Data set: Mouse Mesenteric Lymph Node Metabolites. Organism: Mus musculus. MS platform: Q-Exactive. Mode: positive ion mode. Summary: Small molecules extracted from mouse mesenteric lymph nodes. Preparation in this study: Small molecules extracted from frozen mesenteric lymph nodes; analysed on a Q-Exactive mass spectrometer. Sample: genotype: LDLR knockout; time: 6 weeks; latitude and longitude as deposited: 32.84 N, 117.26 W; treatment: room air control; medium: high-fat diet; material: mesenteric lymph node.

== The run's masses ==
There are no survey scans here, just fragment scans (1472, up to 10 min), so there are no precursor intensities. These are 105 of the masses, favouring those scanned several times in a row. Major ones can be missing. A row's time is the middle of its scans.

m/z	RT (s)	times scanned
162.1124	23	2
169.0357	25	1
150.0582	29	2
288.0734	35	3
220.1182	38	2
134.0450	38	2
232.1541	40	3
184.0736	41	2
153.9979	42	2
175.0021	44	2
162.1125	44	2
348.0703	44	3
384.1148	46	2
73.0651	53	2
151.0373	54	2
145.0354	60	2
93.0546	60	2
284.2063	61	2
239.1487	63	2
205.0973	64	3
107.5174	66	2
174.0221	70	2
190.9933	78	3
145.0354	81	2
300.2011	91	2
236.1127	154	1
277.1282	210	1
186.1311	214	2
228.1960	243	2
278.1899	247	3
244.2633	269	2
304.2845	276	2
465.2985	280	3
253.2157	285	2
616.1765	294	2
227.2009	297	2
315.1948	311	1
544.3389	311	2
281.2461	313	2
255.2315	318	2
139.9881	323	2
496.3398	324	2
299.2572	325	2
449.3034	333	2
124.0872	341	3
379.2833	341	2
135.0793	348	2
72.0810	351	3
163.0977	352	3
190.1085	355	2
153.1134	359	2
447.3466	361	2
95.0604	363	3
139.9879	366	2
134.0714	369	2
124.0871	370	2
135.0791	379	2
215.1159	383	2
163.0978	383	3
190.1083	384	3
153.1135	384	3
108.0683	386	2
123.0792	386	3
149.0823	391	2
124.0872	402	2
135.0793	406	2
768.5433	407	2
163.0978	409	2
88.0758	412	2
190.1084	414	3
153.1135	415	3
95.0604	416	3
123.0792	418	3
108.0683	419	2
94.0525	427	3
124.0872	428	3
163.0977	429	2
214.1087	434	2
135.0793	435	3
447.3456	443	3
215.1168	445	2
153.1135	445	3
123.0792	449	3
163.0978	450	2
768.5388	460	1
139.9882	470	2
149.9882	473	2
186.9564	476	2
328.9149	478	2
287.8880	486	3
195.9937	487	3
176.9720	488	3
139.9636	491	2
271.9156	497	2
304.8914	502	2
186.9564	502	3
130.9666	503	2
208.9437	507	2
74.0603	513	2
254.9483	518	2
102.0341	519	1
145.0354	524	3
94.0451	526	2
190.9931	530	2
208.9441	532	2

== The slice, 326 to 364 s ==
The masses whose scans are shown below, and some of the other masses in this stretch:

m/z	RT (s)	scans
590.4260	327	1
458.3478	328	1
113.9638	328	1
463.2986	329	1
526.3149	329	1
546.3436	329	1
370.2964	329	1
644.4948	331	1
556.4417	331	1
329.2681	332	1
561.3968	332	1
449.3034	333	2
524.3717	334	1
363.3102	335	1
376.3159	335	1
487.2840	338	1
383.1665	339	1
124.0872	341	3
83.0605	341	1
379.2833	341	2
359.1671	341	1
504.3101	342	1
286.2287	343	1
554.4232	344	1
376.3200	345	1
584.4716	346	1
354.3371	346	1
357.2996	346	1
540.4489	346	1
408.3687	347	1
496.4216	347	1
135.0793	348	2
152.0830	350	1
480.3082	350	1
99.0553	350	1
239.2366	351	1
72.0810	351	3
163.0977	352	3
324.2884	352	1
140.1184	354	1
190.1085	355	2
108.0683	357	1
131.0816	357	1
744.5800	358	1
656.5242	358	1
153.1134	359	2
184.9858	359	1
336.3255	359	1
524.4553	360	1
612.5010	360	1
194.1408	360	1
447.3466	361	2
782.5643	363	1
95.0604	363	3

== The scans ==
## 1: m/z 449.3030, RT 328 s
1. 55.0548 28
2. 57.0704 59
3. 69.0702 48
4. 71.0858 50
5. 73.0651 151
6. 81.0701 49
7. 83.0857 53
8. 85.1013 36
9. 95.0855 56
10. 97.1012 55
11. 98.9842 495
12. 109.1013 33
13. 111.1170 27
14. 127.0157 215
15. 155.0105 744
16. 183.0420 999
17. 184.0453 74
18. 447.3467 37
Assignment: Best ion formula, uncertain: C23H46O6P+. This ion alone may not settle the call.
Assigned peaks:
57.0704 = C4H9+
69.0702 = C5H9+
71.0858 = C5H11+
73.0651 = C4H9O+
81.0701 = C6H9+
83.0857 = C6H11+
95.0855 = C7H11+
97.1012 = C7H13+
98.9842 = H4O4P+
127.0157 = C2H8O4P+
155.0105 = C3H8O5P+
183.0420 = C5H12O5P+

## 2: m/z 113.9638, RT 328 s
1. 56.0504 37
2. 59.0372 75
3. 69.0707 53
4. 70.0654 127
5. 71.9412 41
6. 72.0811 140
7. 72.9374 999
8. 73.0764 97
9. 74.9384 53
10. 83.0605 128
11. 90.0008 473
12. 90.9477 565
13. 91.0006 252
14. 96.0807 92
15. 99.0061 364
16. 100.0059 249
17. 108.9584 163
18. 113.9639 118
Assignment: Probably not a sample metabolite as such: iron adduct ion, FeC2H4NO+.

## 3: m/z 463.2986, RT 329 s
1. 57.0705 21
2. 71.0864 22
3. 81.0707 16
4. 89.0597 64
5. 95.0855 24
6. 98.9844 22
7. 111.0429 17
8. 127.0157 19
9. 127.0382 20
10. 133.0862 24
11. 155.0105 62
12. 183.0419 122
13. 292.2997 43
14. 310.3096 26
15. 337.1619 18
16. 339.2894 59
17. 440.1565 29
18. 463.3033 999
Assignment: By mass alone: 95.0855 C7H11+, 89.0597 C4H9O2+, 81.0707 C6H9+, 71.0864 C5H11+, 57.0705 C4H9+.

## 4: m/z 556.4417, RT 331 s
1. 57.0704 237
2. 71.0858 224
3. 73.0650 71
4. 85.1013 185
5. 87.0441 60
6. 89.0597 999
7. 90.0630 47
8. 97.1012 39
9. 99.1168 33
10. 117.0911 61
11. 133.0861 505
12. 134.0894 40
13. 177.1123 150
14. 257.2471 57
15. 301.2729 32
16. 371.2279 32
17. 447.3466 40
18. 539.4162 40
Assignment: [M+NH4]+ of C28H58O9; probably Octaethylene glycol monododecyl ether, CCCCCCCCCCCCOCCOCCOCCOCCOCCOCCOCCOCCO or a near isomer.
Assigned peaks:
57.0704 = C4H9+
71.0858 = C5H11+
73.0650 = C4H9O+
85.1013 = C6H13+
87.0441 = C4H7O2+
89.0597 = C4H9O2+
117.0911 = C6H13O2+
133.0861 = C6H13O3+
177.1123 = C8H17O4+
257.2471 = C16H33O2+

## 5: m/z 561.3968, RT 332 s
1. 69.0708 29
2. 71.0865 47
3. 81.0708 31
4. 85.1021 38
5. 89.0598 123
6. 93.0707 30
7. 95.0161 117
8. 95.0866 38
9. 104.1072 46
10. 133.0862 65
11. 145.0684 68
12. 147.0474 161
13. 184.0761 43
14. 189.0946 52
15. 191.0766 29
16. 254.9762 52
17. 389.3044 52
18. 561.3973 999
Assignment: Elutes with scan 4, and together they fit one molecule, C28H58O9, as [M+NH4]+ there and [M+Na]+ here. That would make the ion C28H58NaO9+.

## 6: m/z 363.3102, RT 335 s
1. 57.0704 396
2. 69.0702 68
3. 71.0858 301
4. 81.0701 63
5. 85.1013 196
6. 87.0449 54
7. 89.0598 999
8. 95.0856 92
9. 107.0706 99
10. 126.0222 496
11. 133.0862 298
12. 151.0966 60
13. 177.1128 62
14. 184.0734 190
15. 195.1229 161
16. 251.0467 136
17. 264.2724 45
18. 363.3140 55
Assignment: Tentatively 3,6,9,12-Tetraoxatetracosan-1-ol, CCCCCCCCCCCCOCCOCCOCCOCCO or a related isomer (C20H42O5, [M+H]+).
Assigned peaks:
57.0704 = C4H9+
69.0702 = C5H9+
71.0858 = C5H11+
81.0701 = C6H9+
85.1013 = C6H13+
87.0449 = C4H7O2+
95.0856 = C7H11+
107.0706 = C4H11O3+
151.0966 = C6H15O4+
195.1229 = C8H19O5+
363.3140 = C20H43O5+ precursor

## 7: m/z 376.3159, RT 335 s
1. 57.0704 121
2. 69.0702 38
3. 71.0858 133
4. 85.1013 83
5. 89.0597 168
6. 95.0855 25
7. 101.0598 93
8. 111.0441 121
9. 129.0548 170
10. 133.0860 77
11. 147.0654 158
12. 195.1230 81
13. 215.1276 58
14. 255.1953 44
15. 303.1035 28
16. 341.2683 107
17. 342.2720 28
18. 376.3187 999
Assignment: By mass alone: 95.0855 C7H11+, 89.0597 C4H9O2+, 85.1013 C6H13+, 71.0858 C5H11+, 69.0702 C5H9+, 57.0704 C4H9+.

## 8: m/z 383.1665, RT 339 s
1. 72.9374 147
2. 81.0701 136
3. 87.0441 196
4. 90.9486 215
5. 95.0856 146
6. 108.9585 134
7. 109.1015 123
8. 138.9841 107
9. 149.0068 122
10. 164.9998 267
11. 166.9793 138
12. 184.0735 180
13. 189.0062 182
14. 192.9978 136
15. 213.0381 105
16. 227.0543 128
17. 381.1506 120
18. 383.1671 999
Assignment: Probably not a sample metabolite as such: iron adduct ion, FeC14H35N2O4S+.

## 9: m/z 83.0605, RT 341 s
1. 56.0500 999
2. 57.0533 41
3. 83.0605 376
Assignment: Ion C4H7N2+, likely [M+H]+ of C4H6N2; structure open.
Assigned peaks:
56.0500 = C3H6N+ (loss of HCN)
83.0605 = C4H7N2+ precursor
Candidates for C4H6N2 [M+H]+, with the chance of each:
Fomepizole, Cc1cn[nH]c1 (39%)
4-methylimidazole, Cc1cnc[nH]1 (9%)
other (52%)

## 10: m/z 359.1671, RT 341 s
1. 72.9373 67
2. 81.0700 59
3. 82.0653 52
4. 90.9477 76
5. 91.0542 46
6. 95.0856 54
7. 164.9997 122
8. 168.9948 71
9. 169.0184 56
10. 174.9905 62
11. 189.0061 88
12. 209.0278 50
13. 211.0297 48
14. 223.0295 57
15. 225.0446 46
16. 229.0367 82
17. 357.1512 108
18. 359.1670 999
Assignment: Reads as metal adduct ion.

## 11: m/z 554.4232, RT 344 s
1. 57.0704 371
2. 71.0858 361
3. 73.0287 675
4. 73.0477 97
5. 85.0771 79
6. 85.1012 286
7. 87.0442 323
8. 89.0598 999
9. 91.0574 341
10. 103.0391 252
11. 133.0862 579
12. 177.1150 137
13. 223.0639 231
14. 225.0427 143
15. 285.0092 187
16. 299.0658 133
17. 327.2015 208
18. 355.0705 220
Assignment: By mass alone: 103.0391 C4H7O3+, 89.0598 C4H9O2+, 87.0442 C4H7O2+, 85.1012 C6H13+, 85.0771 C4H9N2+, 73.0287 C3H5O2+, 71.0858 C5H11+, 57.0704 C4H9+.

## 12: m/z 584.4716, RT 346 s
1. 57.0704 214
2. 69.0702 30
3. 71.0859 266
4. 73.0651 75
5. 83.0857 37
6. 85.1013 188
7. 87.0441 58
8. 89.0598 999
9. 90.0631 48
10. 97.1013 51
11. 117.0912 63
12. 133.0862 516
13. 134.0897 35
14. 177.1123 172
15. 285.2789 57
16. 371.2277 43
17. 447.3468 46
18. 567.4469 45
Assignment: Tentatively CCCCCCCCCCCCCCOCCOCCOCCOCCOCCOCCOCCOCCO or a related isomer (C30H62O9, [M+NH4]+).
Assigned peaks:
57.0704 = C4H9+
71.0859 = C5H11+
73.0651 = C4H9O+
85.1013 = C6H13+
87.0441 = C4H7O2+
89.0598 = C4H9O2+
97.1013 = C7H13+
117.0912 = C6H13O2+
133.0862 = C6H13O3+
177.1123 = C8H17O4+
285.2789 = C18H37O2+
371.2277 = C16H35O9+
567.4469 = C30H63O9+ (loss of NH3)

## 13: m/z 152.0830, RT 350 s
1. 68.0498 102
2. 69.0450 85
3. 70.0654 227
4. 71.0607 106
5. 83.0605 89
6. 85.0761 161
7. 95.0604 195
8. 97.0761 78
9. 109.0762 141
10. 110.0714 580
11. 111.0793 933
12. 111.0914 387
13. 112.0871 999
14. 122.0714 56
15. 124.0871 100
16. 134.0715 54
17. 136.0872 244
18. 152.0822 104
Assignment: Ion C7H10N3O+, likely [M+H]+ of C7H9N3O; structure open.
Assigned peaks:
68.0498 = C4H6N+ (loss of C3H4N2O)
69.0450 = C3H5N2+ (loss of C4H5NO)
70.0654 = C4H8N+ (loss of C3H2N2O)
71.0607 = C3H7N2+ (loss of C4H3NO)
83.0605 = C4H7N2+ (loss of C3H3NO)
85.0761 = C4H9N2+ (loss of C3HNO)
95.0604 = C5H7N2+ (loss of C2H3NO)
97.0761 = C5H9N2+ (loss of C2HNO)
109.0762 = C6H9N2+ (loss of HNCO)
110.0714 = C5H8N3+ (loss of C2H2O)
122.0714 = C6H8N3+ (loss of CH2O)
124.0871 = C6H10N3+ (loss of CO)
134.0715 = C7H8N3+ (loss of H2O)
152.0822 = C7H10N3O+ precursor

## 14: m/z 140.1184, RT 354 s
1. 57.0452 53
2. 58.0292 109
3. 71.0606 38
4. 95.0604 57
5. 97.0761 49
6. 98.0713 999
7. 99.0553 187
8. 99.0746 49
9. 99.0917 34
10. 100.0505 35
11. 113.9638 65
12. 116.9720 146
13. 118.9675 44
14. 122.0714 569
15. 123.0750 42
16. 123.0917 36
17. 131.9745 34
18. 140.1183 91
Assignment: Composition C7H14N3+; not identified further.

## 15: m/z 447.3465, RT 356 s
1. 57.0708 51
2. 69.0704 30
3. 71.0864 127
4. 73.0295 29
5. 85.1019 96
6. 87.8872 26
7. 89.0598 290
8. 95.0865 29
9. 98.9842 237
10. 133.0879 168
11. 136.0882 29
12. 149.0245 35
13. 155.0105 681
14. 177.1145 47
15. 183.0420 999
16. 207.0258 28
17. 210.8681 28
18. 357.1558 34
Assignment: Best ion formula, uncertain: C28H47O4+. A better scan would help confirm this. Much of the strong signal is not assigned to this ion.

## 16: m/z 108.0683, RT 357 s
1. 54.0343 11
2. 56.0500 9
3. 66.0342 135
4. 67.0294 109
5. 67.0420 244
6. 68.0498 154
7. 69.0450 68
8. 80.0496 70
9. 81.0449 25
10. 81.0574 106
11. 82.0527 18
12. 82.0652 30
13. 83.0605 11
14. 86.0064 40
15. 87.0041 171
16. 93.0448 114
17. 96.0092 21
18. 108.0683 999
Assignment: Losses from the precursor: HCN to 81.0574. By mass alone: 93.0448 C5H5N2+, 81.0449 C4H5N2+, 80.0496 C5H6N+, 69.0450 C3H5N2+, 68.0498 C4H6N+, 67.0294 C3H3N2+, 66.0342 C4H4N+.

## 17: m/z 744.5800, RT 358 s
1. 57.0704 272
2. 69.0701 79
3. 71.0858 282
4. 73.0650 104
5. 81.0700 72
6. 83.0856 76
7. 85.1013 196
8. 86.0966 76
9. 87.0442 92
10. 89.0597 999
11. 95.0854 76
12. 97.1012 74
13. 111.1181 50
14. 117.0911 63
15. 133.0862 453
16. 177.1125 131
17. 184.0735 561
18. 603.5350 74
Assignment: By mass alone: 97.1012 C7H13+, 95.0854 C7H11+, 89.0597 C4H9O2+, 87.0442 C4H7O2+, 86.0966 C5H12N+, 85.1013 C6H13+, 83.0856 C6H11+, 81.0700 C6H9+, 73.0650 C4H9O+, 71.0858 C5H11+, 69.0701 C5H9+, 57.0704 C4H9+.

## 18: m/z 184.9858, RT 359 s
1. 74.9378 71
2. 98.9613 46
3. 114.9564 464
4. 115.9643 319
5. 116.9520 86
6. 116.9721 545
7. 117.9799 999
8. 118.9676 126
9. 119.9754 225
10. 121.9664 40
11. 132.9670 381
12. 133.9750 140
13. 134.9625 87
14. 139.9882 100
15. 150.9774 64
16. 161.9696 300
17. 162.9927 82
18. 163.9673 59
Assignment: Reads as inorganic or metal-containing ion.

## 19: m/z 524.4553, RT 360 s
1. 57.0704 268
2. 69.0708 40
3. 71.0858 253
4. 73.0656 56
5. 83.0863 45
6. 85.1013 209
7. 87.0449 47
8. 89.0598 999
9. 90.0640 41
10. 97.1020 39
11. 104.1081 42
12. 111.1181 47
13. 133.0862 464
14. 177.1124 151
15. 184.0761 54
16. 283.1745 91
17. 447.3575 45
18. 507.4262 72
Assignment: Tentatively CCCCCCCCCCCCCCCCOCCOCCOCCOCCOCCOCCO or a related isomer (C28H58O7, [M+NH4]+). Likely class: Organooxygen compounds.
Assigned peaks:
57.0704 = C4H9+
71.0858 = C5H11+
73.0656 = C4H9O+
83.0863 = C6H11+
85.1013 = C6H13+
87.0449 = C4H7O2+
283.1745 = C12H27O7+
507.4262 = C28H59O7+ (loss of NH3)

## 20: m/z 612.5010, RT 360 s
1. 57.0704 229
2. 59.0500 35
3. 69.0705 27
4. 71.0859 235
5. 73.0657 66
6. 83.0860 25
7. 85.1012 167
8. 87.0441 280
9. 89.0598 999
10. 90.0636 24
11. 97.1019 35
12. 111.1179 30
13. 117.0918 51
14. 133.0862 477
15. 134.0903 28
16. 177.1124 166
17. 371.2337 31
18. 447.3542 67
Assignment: Tentatively CCCCCCCCCCCCCCCCOCCOCCOCCOCCOCCOCCOCCOCCO or a related isomer (C32H66O9, [M+NH4]+).
Assigned peaks:
57.0704 = C4H9+
71.0859 = C5H11+
73.0657 = C4H9O+
85.1012 = C6H13+
87.0441 = C4H7O2+
117.0918 = C6H13O2+

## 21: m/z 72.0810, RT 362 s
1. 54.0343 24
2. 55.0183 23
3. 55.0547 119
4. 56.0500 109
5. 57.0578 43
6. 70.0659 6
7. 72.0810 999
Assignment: Ion C4H10N+, likely [M+H]+ of C4H9N; structure open.
Assigned peaks:
55.0547 = C4H7+ (loss of NH3)
56.0500 = C3H6N+ (loss of CH4)
72.0810 = C4H10N+ precursor
Candidates for C4H9N [M+H]+, with the chance of each:
Pyrrolidine, C1CCNC1 (43%)
3-Buten-1-amine, C=CCCN (8%)
cyclopropyl(methanidyl)azanium, [CH2-][NH2+]C1CC1 (3%)
other (46%)

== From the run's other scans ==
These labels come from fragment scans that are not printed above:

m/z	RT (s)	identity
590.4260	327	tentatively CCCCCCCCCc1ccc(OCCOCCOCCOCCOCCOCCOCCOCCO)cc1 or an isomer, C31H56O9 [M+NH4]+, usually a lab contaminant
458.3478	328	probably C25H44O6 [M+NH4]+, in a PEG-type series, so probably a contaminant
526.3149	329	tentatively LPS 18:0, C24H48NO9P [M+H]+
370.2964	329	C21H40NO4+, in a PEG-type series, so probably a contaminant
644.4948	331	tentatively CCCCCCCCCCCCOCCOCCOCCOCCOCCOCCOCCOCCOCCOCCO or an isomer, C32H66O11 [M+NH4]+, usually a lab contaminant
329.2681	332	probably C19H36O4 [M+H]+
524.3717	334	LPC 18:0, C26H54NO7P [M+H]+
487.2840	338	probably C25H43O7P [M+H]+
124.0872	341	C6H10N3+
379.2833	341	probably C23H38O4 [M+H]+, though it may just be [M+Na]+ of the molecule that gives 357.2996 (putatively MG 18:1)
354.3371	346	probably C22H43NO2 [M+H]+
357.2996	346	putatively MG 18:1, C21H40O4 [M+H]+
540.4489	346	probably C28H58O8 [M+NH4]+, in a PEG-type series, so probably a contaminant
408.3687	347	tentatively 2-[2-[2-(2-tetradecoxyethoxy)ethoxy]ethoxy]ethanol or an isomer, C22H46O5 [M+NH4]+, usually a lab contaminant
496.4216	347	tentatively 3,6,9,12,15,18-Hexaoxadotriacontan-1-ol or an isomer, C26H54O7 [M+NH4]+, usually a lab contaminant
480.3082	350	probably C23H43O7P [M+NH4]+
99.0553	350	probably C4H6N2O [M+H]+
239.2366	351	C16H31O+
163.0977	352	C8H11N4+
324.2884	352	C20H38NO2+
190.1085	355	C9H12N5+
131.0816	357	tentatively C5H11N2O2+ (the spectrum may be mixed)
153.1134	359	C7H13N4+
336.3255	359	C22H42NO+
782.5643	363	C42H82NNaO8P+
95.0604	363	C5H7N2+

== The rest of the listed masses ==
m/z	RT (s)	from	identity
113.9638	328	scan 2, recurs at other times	probably an iron adduct ion (perhaps background, or a peak's tail)
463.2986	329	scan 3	unknown
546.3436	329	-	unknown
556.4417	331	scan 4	likely Octaethylene glycol monododecyl ether or an isomer, C28H58O9 [M+NH4]+, usually a lab contaminant
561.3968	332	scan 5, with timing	probably [M+Na]+ of the molecule that gives 556.4417 (likely Octaethylene glycol monododecyl ether or an isomer), usually a lab contaminant
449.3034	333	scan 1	tentatively C23H46O6P+
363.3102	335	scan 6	tentatively 3,6,9,12-Tetraoxatetracosan-1-ol or an isomer, C20H42O5 [M+H]+, usually a lab contaminant
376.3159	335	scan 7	unknown
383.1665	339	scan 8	probably an iron adduct ion
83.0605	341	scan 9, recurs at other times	probably C4H6N2 [M+H]+ (perhaps background, or a peak's tail)
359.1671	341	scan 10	probably a metal adduct ion
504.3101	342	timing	probably [M+NH4]+ of the molecule that gives 487.2840 (C25H43O7P)
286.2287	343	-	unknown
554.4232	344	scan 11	unknown
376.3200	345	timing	probably [M+Na]+ of the molecule that gives 354.3371 (C22H43NO2)
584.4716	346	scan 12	tentatively CCCCCCCCCCCCCCOCCOCCOCCOCCOCCOCCOCCOCCO or an isomer, C30H62O9 [M+NH4]+, usually a lab contaminant
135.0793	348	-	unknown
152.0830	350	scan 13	probably C7H9N3O [M+H]+
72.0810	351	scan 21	probably C4H9N [M+H]+
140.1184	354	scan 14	probably C7H14N3+
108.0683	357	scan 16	unknown
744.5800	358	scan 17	unknown
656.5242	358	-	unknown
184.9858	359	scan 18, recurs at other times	probably an inorganic or metal-containing ion (perhaps background, or a peak's tail)
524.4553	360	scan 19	tentatively CCCCCCCCCCCCCCCCOCCOCCOCCOCCOCCOCCO or an isomer, C28H58O7 [M+NH4]+, usually a lab contaminant
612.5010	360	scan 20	tentatively CCCCCCCCCCCCCCCCOCCOCCOCCOCCOCCOCCOCCOCCO or an isomer, C32H66O9 [M+NH4]+, usually a lab contaminant
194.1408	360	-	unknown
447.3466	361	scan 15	tentatively C28H47O4+ (the spectrum may be mixed)

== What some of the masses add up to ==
- At 331 s, 2 masses probably come from one molecule, likely Octaethylene glycol monododecyl ether or an isomer (C28H58O9), usually a lab contaminant: 556.4417 [M+NH4]+ and 561.3968 [M+Na]+.
- At 338 s, 2 masses probably come from one molecule, C25H43O7P: 487.2840 [M+H]+ and 504.3101 [M+NH4]+.
- At 346 s, 2 masses probably come from one molecule, C22H43NO2: 354.3371 [M+H]+ and 376.3200 [M+Na]+.